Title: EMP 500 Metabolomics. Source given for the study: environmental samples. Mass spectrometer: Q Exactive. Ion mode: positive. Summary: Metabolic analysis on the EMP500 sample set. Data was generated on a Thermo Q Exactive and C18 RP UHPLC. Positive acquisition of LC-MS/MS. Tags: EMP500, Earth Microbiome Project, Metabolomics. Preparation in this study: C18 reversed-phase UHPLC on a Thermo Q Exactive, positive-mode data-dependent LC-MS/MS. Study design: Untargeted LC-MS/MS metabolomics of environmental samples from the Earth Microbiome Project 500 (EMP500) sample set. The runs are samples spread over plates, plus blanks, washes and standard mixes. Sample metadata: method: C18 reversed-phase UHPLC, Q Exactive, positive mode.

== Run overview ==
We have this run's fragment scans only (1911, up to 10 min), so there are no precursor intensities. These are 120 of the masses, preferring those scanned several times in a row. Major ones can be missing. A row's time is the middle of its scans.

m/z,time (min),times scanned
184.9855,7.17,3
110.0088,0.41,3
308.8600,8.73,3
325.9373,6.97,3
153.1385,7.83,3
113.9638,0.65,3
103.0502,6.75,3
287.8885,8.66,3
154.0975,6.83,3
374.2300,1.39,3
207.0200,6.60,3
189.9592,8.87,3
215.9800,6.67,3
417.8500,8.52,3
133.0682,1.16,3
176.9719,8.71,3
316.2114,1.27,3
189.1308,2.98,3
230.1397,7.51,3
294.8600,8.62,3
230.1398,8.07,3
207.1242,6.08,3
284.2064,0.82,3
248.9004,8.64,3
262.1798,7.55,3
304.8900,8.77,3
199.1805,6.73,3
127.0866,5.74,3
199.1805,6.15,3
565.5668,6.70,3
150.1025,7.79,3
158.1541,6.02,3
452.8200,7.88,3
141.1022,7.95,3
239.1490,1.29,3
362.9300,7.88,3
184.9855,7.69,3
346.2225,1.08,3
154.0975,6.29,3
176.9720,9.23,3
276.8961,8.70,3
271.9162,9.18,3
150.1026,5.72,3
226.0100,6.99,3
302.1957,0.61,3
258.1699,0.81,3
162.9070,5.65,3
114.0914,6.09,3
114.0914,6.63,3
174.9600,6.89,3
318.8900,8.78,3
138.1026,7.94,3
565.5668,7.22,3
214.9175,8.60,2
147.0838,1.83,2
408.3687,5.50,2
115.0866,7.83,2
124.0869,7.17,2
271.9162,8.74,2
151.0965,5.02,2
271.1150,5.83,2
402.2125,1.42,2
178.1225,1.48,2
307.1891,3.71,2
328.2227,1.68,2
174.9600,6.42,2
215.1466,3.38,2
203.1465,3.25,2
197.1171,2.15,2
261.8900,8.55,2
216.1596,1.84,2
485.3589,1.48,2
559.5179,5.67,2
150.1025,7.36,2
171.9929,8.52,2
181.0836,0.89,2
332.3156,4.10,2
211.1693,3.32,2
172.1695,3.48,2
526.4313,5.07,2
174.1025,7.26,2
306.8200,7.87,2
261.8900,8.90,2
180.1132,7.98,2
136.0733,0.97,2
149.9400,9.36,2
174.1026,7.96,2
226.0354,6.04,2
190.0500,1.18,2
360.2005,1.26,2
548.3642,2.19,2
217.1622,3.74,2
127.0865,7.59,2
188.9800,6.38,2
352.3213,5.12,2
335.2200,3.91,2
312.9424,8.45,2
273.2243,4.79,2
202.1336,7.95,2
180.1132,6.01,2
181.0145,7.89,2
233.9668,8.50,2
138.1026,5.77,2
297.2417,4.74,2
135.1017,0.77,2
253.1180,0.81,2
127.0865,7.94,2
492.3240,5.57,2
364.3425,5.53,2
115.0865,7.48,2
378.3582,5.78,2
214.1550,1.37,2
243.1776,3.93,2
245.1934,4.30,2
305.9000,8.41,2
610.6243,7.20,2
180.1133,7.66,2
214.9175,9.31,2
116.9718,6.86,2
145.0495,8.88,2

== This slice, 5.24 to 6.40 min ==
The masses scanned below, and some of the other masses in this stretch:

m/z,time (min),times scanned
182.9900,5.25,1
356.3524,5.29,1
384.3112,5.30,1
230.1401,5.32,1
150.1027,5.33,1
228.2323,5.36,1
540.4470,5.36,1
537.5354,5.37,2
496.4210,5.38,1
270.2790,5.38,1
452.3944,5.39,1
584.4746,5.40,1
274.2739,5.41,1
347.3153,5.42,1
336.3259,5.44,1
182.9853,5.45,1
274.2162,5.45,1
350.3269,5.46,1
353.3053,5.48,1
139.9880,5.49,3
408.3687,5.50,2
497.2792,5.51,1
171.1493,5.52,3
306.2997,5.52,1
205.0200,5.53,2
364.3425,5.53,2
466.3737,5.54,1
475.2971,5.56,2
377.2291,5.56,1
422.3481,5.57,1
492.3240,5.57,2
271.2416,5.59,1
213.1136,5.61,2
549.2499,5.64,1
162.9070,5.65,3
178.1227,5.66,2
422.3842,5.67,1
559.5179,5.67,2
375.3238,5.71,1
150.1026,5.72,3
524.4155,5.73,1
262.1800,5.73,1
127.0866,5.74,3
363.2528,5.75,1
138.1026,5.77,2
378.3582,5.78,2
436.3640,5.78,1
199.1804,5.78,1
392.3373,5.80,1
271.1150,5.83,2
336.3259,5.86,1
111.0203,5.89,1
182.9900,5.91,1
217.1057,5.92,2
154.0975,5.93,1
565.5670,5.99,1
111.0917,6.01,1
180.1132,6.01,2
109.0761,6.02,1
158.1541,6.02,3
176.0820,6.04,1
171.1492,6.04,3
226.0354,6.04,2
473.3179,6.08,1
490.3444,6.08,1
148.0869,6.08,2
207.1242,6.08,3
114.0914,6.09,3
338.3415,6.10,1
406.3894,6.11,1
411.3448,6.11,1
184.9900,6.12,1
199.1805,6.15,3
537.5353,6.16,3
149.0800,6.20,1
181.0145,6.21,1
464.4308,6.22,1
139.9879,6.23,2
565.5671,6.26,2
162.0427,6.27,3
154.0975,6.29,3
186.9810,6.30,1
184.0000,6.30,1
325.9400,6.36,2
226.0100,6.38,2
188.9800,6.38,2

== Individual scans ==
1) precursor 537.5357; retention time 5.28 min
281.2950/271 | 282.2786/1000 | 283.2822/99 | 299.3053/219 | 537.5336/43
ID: Tentatively N-[2-(hexadecanoylamino)ethyl]hexadecanamide, CCCCCCCCCCCCCCCC(=O)NCCNC(=O)CCCCCCCCCCCCCCC or a related isomer (C34H68N2O2, [M+H]+).
Annotated peaks: 537.5336 precursor; 299.3053 C18H39N2O+; 282.2786 C18H36NO+; 281.2950 C18H37N2+

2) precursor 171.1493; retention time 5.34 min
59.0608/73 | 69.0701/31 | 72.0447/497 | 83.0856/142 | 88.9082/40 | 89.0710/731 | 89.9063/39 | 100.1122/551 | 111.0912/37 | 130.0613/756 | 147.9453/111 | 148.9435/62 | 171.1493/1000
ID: Ion C9H19N2O+, likely [M+H]+ of C9H18N2O; structure open.
Annotated peaks: 171.1493 precursor; 111.0912 C6H11N2+; 100.1122 C6H14N+; 89.0710 C3H9N2O+; 83.0856 C6H11+; 72.0447 C3H6NO+; 69.0701 C5H9+; 59.0608 C2H7N2+

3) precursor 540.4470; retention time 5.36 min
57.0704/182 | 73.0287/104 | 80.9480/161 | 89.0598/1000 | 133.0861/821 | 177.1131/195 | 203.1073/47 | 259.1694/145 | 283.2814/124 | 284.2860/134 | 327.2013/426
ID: Tentatively CCCCCCCCCCCCCCOCCOCCOCCOCCOCCOCCOCCO or a related isomer (C28H58O8, [M+NH4]+).
Annotated peaks: 327.2013 C14H31O8+; 259.1694 C17H23O2+; 203.1073 C13H15O2+; 73.0287 C3H5O2+; 57.0704 C4H9+

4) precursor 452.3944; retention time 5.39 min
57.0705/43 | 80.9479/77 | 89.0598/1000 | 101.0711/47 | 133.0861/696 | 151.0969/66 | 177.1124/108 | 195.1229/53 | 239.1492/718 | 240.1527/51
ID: Likely CCCCCCCCCCCCCCOCCOCCOCCOCCOCCO or a close isomer (C24H50O6, [M+NH4]+).
Annotated peaks: 239.1492 C10H23O6+; 195.1229 C8H19O5+; 151.0969 C6H15O4+; 57.0705 C4H9+

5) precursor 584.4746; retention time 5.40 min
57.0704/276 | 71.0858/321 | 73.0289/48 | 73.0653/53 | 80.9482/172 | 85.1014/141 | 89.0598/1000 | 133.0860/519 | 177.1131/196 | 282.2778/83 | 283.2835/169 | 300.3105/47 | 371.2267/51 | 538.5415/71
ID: Tentatively CCCCCCCCCCCCCCOCCOCCOCCOCCOCCOCCOCCOCCO or a related isomer (C30H62O9, [M+NH4]+).
Annotated peaks: 371.2267 C16H35O9+; 282.2778 C18H36NO+; 177.1131 C8H17O4+; 133.0860 C6H13O3+; 89.0598 C4H9O2+; 85.1014 C6H13+; 73.0653 C4H9O+; 73.0289 C3H5O2+; 71.0858 C5H11+; 57.0704 C4H9+

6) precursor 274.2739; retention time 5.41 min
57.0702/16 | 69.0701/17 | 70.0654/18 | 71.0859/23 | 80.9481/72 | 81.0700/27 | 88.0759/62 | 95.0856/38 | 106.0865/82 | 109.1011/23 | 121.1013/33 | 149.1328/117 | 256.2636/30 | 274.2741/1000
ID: The ion is C16H36NO2+.
Annotated peaks: 274.2741 precursor; 256.2636 C16H34NO+; 149.1328 C11H17+; 121.1013 C9H13+; 109.1011 C8H13+; 95.0856 C7H11+; 81.0700 C6H9+; 71.0859 C5H11+; 69.0701 C5H9+; 57.0702 C4H9+

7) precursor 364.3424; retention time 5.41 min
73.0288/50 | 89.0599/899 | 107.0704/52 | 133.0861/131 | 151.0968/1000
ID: Tentatively 2-[2-(2-tetradecoxyethoxy)ethoxy]ethanol, CCCCCCCCCCCCCCOCCOCCOCCO or a related isomer (C20H42O4, [M+NH4]+).
Annotated peaks: 151.0968 C6H15O4+; 107.0704 C4H11O3+; 73.0288 C3H5O2+

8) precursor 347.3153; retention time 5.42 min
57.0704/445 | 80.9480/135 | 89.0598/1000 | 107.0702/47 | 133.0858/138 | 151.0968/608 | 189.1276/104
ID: Likely 2-[2-(2-tetradecoxyethoxy)ethoxy]ethanol, CCCCCCCCCCCCCCOCCOCCOCCO or a close isomer (C20H42O4, [M+H]+). Likely class: Organooxygen compounds.
Annotated peaks: 151.0968 C6H15O4+; 107.0702 C4H11O3+; 57.0704 C4H9+

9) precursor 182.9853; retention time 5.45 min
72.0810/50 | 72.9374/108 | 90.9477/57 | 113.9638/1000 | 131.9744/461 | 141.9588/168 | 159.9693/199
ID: Reads as inorganic or metal-containing ion.

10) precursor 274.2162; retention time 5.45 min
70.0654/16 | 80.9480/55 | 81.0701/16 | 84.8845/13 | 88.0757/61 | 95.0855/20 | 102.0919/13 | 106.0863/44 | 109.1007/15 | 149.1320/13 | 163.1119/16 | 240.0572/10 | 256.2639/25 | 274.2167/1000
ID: Best ion formula, uncertain: C18H28NO+.
Annotated peaks: 274.2167 precursor; 163.1119 C11H15O+; 149.1320 C11H17+; 109.1007 C8H13+; 102.0919 C5H12NO+; 95.0855 C7H11+; 88.0757 C4H10NO+; 81.0701 C6H9+; 70.0654 C4H8N+

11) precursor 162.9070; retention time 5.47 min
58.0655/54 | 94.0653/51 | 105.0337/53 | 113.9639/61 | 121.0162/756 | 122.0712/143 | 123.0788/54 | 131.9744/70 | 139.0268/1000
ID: Unknown.

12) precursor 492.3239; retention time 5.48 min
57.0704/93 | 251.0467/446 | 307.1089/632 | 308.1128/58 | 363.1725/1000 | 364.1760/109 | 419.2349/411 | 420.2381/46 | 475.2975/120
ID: Tentatively bis(2,4-ditert-butylphenyl) hydrogen phosphate, CC(C)(C)c1ccc(OP(=O)(O)Oc2ccc(C(C)(C)C)cc2C(C)(C)C)c(C(C)(C)C)c1 (C28H43O4P, [M+NH4]+).
Structure candidates for C28H43O4P [M+NH4]+, most likely first: bis(2,4-ditert-butylphenyl) hydrogen phosphate, CC(C)(C)c1ccc(OP(=O)(O)Oc2ccc(C(C)(C)C)cc2C(C)(C)C)c(C(C)(C)C)c1 (64%); bis(2,6-ditert-butylphenyl) hydrogen phosphate, CC(C)(C)c1cccc(C(C)(C)C)c1OP(=O)(O)Oc1c(C(C)(C)C)cccc1C(C)(C)C (4%); bis(3,5-ditert-butylphenyl) hydrogen phosphate, CC(C)(C)c1cc(OP(=O)(O)Oc2cc(C(C)(C)C)cc(C(C)(C)C)c2)cc(C(C)(C)C)c1 (3%); other (29%)
Annotated peaks: 475.2975 C28H44O4P+; 419.2349 C24H36O4P+; 363.1725 C20H28O4P+; 307.1089 C16H20O4P+; 251.0467 C12H12O4P+; 57.0704 C4H9+

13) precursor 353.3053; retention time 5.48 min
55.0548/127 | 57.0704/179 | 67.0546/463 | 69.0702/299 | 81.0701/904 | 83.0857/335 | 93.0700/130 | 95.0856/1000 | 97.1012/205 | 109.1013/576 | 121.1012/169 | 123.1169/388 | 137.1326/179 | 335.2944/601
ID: The ion is C22H41O3+.
Annotated peaks: 335.2944 C22H39O2+; 137.1326 C10H17+; 123.1169 C9H15+; 121.1012 C9H13+; 109.1013 C8H13+; 97.1012 C7H13+; 95.0856 C7H11+; 93.0700 C7H9+; 83.0857 C6H11+; 81.0701 C6H9+; 69.0702 C5H9+; 67.0546 C5H7+; 57.0704 C4H9+; 55.0548 C4H7+

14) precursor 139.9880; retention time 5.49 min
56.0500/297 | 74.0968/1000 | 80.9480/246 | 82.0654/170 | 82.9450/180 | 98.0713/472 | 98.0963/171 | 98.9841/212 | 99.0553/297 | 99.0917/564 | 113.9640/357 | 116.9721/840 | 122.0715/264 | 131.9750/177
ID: Reads as inorganic or metal-containing ion. This scan alone may not settle the call.

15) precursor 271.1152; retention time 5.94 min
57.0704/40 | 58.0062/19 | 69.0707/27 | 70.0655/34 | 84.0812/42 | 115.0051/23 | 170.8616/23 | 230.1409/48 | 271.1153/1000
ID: Reads as inorganic or metal-containing ion. This scan alone may not settle the call.

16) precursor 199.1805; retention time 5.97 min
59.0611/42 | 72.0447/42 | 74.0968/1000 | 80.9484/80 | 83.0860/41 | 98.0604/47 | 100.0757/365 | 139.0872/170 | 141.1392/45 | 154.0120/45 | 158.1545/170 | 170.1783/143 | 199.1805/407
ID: Ion C11H23N2O+, likely [M+H]+ of C11H22N2O; structure open.
Structure candidates for C11H22N2O [M+H]+, most likely first: 3-cyclohexyl-1,1-diethylurea, CCN(CC)C(=O)NC1CCCCC1 (36%); other (64%)
Annotated peaks: 199.1805 precursor; 158.1545 C9H20NO+; 141.1392 C8H17N2+; 100.0757 C5H10NO+; 98.0604 C5H8NO+; 83.0860 C6H11+; 74.0968 C4H12N+; 72.0447 C3H6NO+; 59.0611 C2H7N2+

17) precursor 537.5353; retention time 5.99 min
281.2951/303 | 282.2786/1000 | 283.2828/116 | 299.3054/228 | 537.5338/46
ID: Tentatively N-[2-(hexadecanoylamino)ethyl]hexadecanamide, CCCCCCCCCCCCCCCC(=O)NCCNC(=O)CCCCCCCCCCCCCCC or a related isomer (C34H68N2O2, [M+H]+).
Annotated peaks: 537.5338 precursor; 299.3054 C18H39N2O+; 282.2786 C18H36NO+; 281.2951 C18H37N2+

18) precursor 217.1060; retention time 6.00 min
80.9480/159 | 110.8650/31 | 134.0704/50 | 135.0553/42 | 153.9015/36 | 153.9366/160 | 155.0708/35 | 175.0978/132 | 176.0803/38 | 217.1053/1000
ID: Reads as inorganic or metal-containing ion. This scan alone may not settle the call.

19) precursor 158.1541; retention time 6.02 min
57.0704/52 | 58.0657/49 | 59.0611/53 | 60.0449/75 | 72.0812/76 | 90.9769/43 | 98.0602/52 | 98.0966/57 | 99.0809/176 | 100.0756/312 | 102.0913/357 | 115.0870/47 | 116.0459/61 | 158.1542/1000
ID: Ion C9H20NO+, likely [M+H]+ of C9H19NO; structure open.
Annotated peaks: 158.1542 precursor; 102.0913 C5H12NO+; 100.0756 C5H10NO+; 99.0809 C6H11O+; 98.0966 C6H12N+; 72.0812 C4H10N+; 60.0449 C2H6NO+; 58.0657 C3H8N+; 57.0704 C4H9+

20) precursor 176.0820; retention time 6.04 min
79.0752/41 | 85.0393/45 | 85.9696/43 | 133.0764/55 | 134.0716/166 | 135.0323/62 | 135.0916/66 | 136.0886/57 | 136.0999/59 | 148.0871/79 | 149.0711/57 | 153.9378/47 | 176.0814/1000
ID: The ion is C9H10N3O+.
Annotated peaks: 176.0814 precursor; 149.0711 C8H9N2O+; 148.0871 C8H10N3+; 134.0716 C7H8N3+; 133.0764 C8H9N2+; 85.0393 C3H5N2O+

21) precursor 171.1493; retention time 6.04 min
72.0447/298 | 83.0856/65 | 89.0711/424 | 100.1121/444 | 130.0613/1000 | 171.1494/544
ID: Ion C9H19N2O+, likely [M+H]+ of C9H18N2O; structure open.
Annotated peaks: 171.1494 precursor; 100.1121 C6H14N+; 89.0711 C3H9N2O+; 83.0856 C6H11+; 72.0447 C3H6NO+

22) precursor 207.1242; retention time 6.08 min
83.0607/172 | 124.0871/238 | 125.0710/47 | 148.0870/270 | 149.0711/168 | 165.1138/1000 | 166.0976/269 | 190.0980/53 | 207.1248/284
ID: Ion C10H15N4O+, likely [M+H]+ of C10H14N4O; structure open.
Annotated peaks: 207.1248 precursor; 190.0980 C10H12N3O+; 166.0976 C8H12N3O+; 165.1138 C8H13N4+; 149.0711 C8H9N2O+; 148.0870 C8H10N3+; 125.0710 C6H9N2O+; 124.0871 C6H10N3+; 83.0607 C4H7N2+

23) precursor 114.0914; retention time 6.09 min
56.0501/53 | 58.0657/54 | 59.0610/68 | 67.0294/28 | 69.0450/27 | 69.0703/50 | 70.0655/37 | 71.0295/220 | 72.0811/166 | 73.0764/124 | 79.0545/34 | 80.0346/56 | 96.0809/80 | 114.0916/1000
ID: Ion C6H12NO+, likely [M+H]+ of C6H11NO; structure open.
Structure candidates for C6H11NO [M+H]+, most likely first: Caprolactam, OC1=NCCCCC1 (21%); 3-iminohexan-2-one, CCCC(=N)C(C)=O (7%); 4-iminohexan-2-one, CCC(=N)CC(C)=O (4%); other (68%)
Annotated peaks: 114.0916 precursor; 96.0809 C6H10N+; 79.0545 C6H7+; 72.0811 C4H10N+; 70.0655 C4H8N+; 69.0703 C5H9+; 58.0657 C3H8N+; 56.0501 C3H6N+

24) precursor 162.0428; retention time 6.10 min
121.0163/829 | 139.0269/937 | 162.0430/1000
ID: Probably not a sample metabolite as such: calcium adduct ion, CaC2H10N4O2+.

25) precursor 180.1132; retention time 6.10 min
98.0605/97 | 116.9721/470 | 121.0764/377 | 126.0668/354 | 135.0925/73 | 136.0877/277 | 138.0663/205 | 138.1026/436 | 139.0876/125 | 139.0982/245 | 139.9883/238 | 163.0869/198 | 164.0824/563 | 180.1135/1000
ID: Best ion formula, uncertain: C9H14N3O+.
Annotated peaks: 180.1135 precursor; 164.0824 C8H10N3O+; 163.0869 C9H11N2O+; 139.0876 C7H11N2O+; 138.1026 C7H12N3+; 138.0663 C6H8N3O+; 136.0877 C7H10N3+; 135.0925 C8H11N2+; 126.0668 C5H8N3O+; 121.0764 C7H9N2+; 98.0605 C5H8NO+

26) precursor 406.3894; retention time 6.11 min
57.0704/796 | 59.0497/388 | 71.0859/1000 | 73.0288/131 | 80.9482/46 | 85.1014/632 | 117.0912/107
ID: Ion C23H52NO4+, likely [M+NH4]+ of C23H48O4; structure open.
Structure candidates for C23H48O4 [M+NH4]+, most likely first: CCCCCCCCCCCCCCOCC(C)OCC(C)OCC(C)O (48%); 2-[2-(2-tetradecoxypropoxy)propoxy]propan-1-ol, CCCCCCCCCCCCCCOC(C)COC(C)COC(C)CO (4%); other (48%)
Annotated peaks: 117.0912 C6H13O2+; 85.1014 C6H13+; 73.0288 C3H5O2+; 71.0859 C5H11+; 59.0497 C3H7O+; 57.0704 C4H9+

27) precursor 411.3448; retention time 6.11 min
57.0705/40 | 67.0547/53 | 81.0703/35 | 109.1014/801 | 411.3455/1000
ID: Elutes with scan 26, and together they fit one molecule, C23H48O4, as [M+NH4]+ there and [M+Na]+ here. That would make the ion C23H48NaO4+.
Annotated peaks: 411.3455 precursor; 109.1014 C8H13+; 81.0703 C6H9+; 67.0547 C5H7+; 57.0705 C4H9+

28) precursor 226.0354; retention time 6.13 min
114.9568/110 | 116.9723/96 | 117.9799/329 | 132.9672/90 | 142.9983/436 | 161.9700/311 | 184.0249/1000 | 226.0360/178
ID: Reads as inorganic or metal-containing ion. This scan alone may not settle the call.

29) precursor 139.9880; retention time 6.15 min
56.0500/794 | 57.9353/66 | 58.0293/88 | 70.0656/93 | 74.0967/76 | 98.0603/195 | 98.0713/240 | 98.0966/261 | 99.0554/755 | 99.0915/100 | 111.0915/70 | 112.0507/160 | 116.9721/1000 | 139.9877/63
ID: Reads as inorganic or metal-containing ion. This scan alone may not settle the call.

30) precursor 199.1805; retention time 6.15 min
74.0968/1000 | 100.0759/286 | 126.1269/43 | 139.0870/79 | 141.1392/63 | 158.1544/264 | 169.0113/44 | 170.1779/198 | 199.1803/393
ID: Ion C11H23N2O+, likely [M+H]+ of C11H22N2O; structure open.
Structure candidates for C11H22N2O [M+H]+, most likely first: 3-cyclohexyl-1,1-diethylurea, CCN(CC)C(=O)NC1CCCCC1 (36%); other (64%)
Annotated peaks: 199.1803 precursor; 158.1544 C9H20NO+; 141.1392 C8H17N2+; 126.1269 C8H16N+; 100.0759 C5H10NO+; 74.0968 C4H12N+

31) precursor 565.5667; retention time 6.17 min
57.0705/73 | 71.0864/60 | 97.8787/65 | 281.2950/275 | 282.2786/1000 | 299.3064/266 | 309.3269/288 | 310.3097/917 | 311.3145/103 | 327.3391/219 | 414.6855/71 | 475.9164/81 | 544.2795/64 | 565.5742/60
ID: Likely N-[2-(hexadecanoylamino)ethyl]octadecanamide, CCCCCCCCCCCCCCCCCC(=O)NCCNC(=O)CCCCCCCCCCCCCCC or a close isomer (C36H72N2O2, [M+H]+).
Annotated peaks: 327.3391 C20H43N2O+; 310.3097 C20H40NO+; 309.3269 C20H41N2+; 299.3064 C18H39N2O+; 282.2786 C18H36NO+; 281.2950 C18H37N2+; 71.0864 C5H11+; 57.0705 C4H9+

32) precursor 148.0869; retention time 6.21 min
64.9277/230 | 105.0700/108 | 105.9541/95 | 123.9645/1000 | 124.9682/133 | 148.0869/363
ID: The ion is C8H10N3+. This scan alone may not settle the call. Some main peaks are unassigned, so the spectrum may be mixed.

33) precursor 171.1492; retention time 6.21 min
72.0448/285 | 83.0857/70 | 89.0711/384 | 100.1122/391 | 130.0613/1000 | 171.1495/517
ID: Ion C9H19N2O+, likely [M+H]+ of C9H18N2O; structure open.
Annotated peaks: 171.1495 precursor; 100.1122 C6H14N+; 89.0711 C3H9N2O+; 83.0857 C6H11+; 72.0448 C3H6NO+

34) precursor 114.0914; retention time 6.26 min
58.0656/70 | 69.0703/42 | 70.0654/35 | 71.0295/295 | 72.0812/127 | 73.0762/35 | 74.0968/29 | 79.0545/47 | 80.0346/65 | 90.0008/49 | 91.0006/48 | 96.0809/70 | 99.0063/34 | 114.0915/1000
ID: The ion is C6H12NO+.

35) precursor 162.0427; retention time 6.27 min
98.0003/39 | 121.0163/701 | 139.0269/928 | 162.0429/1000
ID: Probably not a sample metabolite as such: calcium adduct ion, CaC2H10N4O2+.

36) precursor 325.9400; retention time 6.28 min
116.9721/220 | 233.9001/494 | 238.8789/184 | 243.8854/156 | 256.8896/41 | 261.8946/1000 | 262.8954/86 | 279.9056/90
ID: Reads as inorganic or metal-containing ion.

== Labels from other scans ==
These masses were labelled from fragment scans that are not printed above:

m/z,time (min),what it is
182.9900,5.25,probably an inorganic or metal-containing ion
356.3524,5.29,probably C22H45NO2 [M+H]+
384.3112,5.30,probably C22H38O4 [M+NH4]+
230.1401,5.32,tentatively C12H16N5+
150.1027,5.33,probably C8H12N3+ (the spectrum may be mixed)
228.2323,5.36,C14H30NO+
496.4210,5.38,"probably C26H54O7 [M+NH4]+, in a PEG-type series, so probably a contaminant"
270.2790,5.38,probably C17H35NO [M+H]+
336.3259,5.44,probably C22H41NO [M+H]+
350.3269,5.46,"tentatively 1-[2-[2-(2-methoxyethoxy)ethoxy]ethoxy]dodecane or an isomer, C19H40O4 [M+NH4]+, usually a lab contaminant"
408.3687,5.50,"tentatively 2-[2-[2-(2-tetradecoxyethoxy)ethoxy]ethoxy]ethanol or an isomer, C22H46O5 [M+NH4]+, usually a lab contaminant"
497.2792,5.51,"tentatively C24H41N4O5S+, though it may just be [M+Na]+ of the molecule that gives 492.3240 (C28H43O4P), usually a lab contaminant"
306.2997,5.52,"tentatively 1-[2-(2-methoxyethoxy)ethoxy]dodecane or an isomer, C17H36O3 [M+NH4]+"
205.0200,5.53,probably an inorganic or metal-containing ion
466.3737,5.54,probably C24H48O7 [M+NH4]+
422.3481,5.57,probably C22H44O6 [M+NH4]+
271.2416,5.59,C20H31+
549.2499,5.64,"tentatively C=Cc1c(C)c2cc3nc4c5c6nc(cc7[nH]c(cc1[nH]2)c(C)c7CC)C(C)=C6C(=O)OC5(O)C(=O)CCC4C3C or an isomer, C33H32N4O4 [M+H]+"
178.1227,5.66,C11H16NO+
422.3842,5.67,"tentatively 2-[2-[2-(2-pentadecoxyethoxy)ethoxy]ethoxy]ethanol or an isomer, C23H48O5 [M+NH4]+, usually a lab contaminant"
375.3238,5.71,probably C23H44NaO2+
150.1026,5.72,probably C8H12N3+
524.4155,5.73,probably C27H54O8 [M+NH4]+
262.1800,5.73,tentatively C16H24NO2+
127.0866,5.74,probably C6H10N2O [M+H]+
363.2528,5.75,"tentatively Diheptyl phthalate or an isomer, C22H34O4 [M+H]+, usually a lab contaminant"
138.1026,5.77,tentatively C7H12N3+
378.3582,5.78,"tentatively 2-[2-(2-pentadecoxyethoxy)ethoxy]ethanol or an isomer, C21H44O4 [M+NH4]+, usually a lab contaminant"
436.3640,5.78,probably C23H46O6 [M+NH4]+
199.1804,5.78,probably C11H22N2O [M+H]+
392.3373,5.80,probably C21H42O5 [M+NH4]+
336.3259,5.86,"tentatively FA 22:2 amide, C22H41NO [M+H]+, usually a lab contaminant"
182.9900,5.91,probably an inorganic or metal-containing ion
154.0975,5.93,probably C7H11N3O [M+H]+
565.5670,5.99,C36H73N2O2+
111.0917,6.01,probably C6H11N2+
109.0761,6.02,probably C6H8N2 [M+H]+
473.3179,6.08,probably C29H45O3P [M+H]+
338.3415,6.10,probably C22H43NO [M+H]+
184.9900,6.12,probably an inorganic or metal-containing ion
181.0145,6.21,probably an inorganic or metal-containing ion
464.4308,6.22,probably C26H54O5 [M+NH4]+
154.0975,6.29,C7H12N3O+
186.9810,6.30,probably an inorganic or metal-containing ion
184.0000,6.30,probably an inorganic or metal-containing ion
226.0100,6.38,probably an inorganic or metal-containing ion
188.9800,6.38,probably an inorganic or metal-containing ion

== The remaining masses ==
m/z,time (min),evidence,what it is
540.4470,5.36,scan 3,"tentatively CCCCCCCCCCCCCCOCCOCCOCCOCCOCCOCCOCCO or an isomer, C28H58O8 [M+NH4]+, usually a lab contaminant"
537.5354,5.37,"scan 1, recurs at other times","tentatively N-[2-(hexadecanoylamino)ethyl]hexadecanamide or an isomer, C34H68N2O2 [M+H]+, usually a lab contaminant (perhaps background, or a peak's tail)"
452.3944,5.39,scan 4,"likely CCCCCCCCCCCCCCOCCOCCOCCOCCOCCO or an isomer, C24H50O6 [M+NH4]+, usually a lab contaminant"
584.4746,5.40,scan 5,"tentatively CCCCCCCCCCCCCCOCCOCCOCCOCCOCCOCCOCCOCCO or an isomer, C30H62O9 [M+NH4]+, usually a lab contaminant"
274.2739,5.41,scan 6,C16H36NO2+
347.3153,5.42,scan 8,"likely 2-[2-(2-tetradecoxyethoxy)ethoxy]ethanol or an isomer, C20H42O4 [M+H]+, usually a lab contaminant"
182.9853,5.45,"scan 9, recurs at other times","probably an inorganic or metal-containing ion (perhaps background, or a peak's tail)"
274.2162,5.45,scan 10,tentatively C18H28NO+
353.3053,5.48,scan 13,C22H41O3+
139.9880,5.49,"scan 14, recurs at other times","probably an inorganic or metal-containing ion (perhaps background, or a peak's tail)"
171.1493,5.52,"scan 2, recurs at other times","probably C9H18N2O [M+H]+ (perhaps background, or a peak's tail)"
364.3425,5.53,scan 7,"tentatively 2-[2-(2-tetradecoxyethoxy)ethoxy]ethanol or an isomer, C20H42O4 [M+NH4]+, usually a lab contaminant"
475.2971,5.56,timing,"probably [M+H]+ of the molecule that gives 492.3240 (C28H43O4P), usually a lab contaminant"
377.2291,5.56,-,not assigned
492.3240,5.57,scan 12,"tentatively bis(2,4-ditert-butylphenyl) hydrogen phosphate, C28H43O4P [M+NH4]+, usually a lab contaminant"
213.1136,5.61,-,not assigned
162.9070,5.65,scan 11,not assigned
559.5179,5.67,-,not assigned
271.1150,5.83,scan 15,probably an inorganic or metal-containing ion
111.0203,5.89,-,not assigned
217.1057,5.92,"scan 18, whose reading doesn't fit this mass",not assigned
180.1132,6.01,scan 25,tentatively C9H14N3O+
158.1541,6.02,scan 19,probably C9H19NO [M+H]+
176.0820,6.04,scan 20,C9H10N3O+
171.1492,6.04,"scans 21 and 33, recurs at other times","probably C9H18N2O [M+H]+ (perhaps background, or a peak's tail)"
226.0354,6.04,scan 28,probably an inorganic or metal-containing ion
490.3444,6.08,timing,probably [M+NH4]+ of the molecule that gives 473.3179 (C29H45O3P)
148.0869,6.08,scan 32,probably C8H10N3+ (the spectrum may be mixed)
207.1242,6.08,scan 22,probably C10H14N4O [M+H]+
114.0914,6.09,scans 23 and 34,probably C6H11NO [M+H]+
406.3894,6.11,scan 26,probably C23H48O4 [M+NH4]+
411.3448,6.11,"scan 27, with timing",probably [M+Na]+ of the molecule that gives 406.3894 (C23H48O4)
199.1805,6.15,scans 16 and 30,probably C11H22N2O [M+H]+
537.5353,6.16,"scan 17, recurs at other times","tentatively N-[2-(hexadecanoylamino)ethyl]hexadecanamide or an isomer, C34H68N2O2 [M+H]+, usually a lab contaminant (perhaps background, or a peak's tail)"
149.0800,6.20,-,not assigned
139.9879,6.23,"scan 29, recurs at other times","probably an inorganic or metal-containing ion (perhaps background, or a peak's tail)"
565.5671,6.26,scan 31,"likely N-[2-(hexadecanoylamino)ethyl]octadecanamide or an isomer, C36H72N2O2 [M+H]+, usually a lab contaminant"
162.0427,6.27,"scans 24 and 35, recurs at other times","probably a calcium adduct ion (perhaps background, or a peak's tail)"
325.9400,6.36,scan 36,probably an inorganic or metal-containing ion

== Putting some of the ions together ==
- At 5.57 min, 2 masses probably come from one molecule, tentatively bis(2,4-ditert-butylphenyl) hydrogen phosphate (C28H43O4P), usually a lab contaminant: 492.3240 [M+NH4]+ and 475.2971 [M+H]+.
- At 6.08 min, 2 masses probably come from one molecule, C29H45O3P: 473.3179 [M+H]+ and 490.3444 [M+NH4]+.
- At 6.11 min, 2 masses probably come from one molecule, C23H48O4: 406.3894 [M+NH4]+ and 411.3448 [M+Na]+.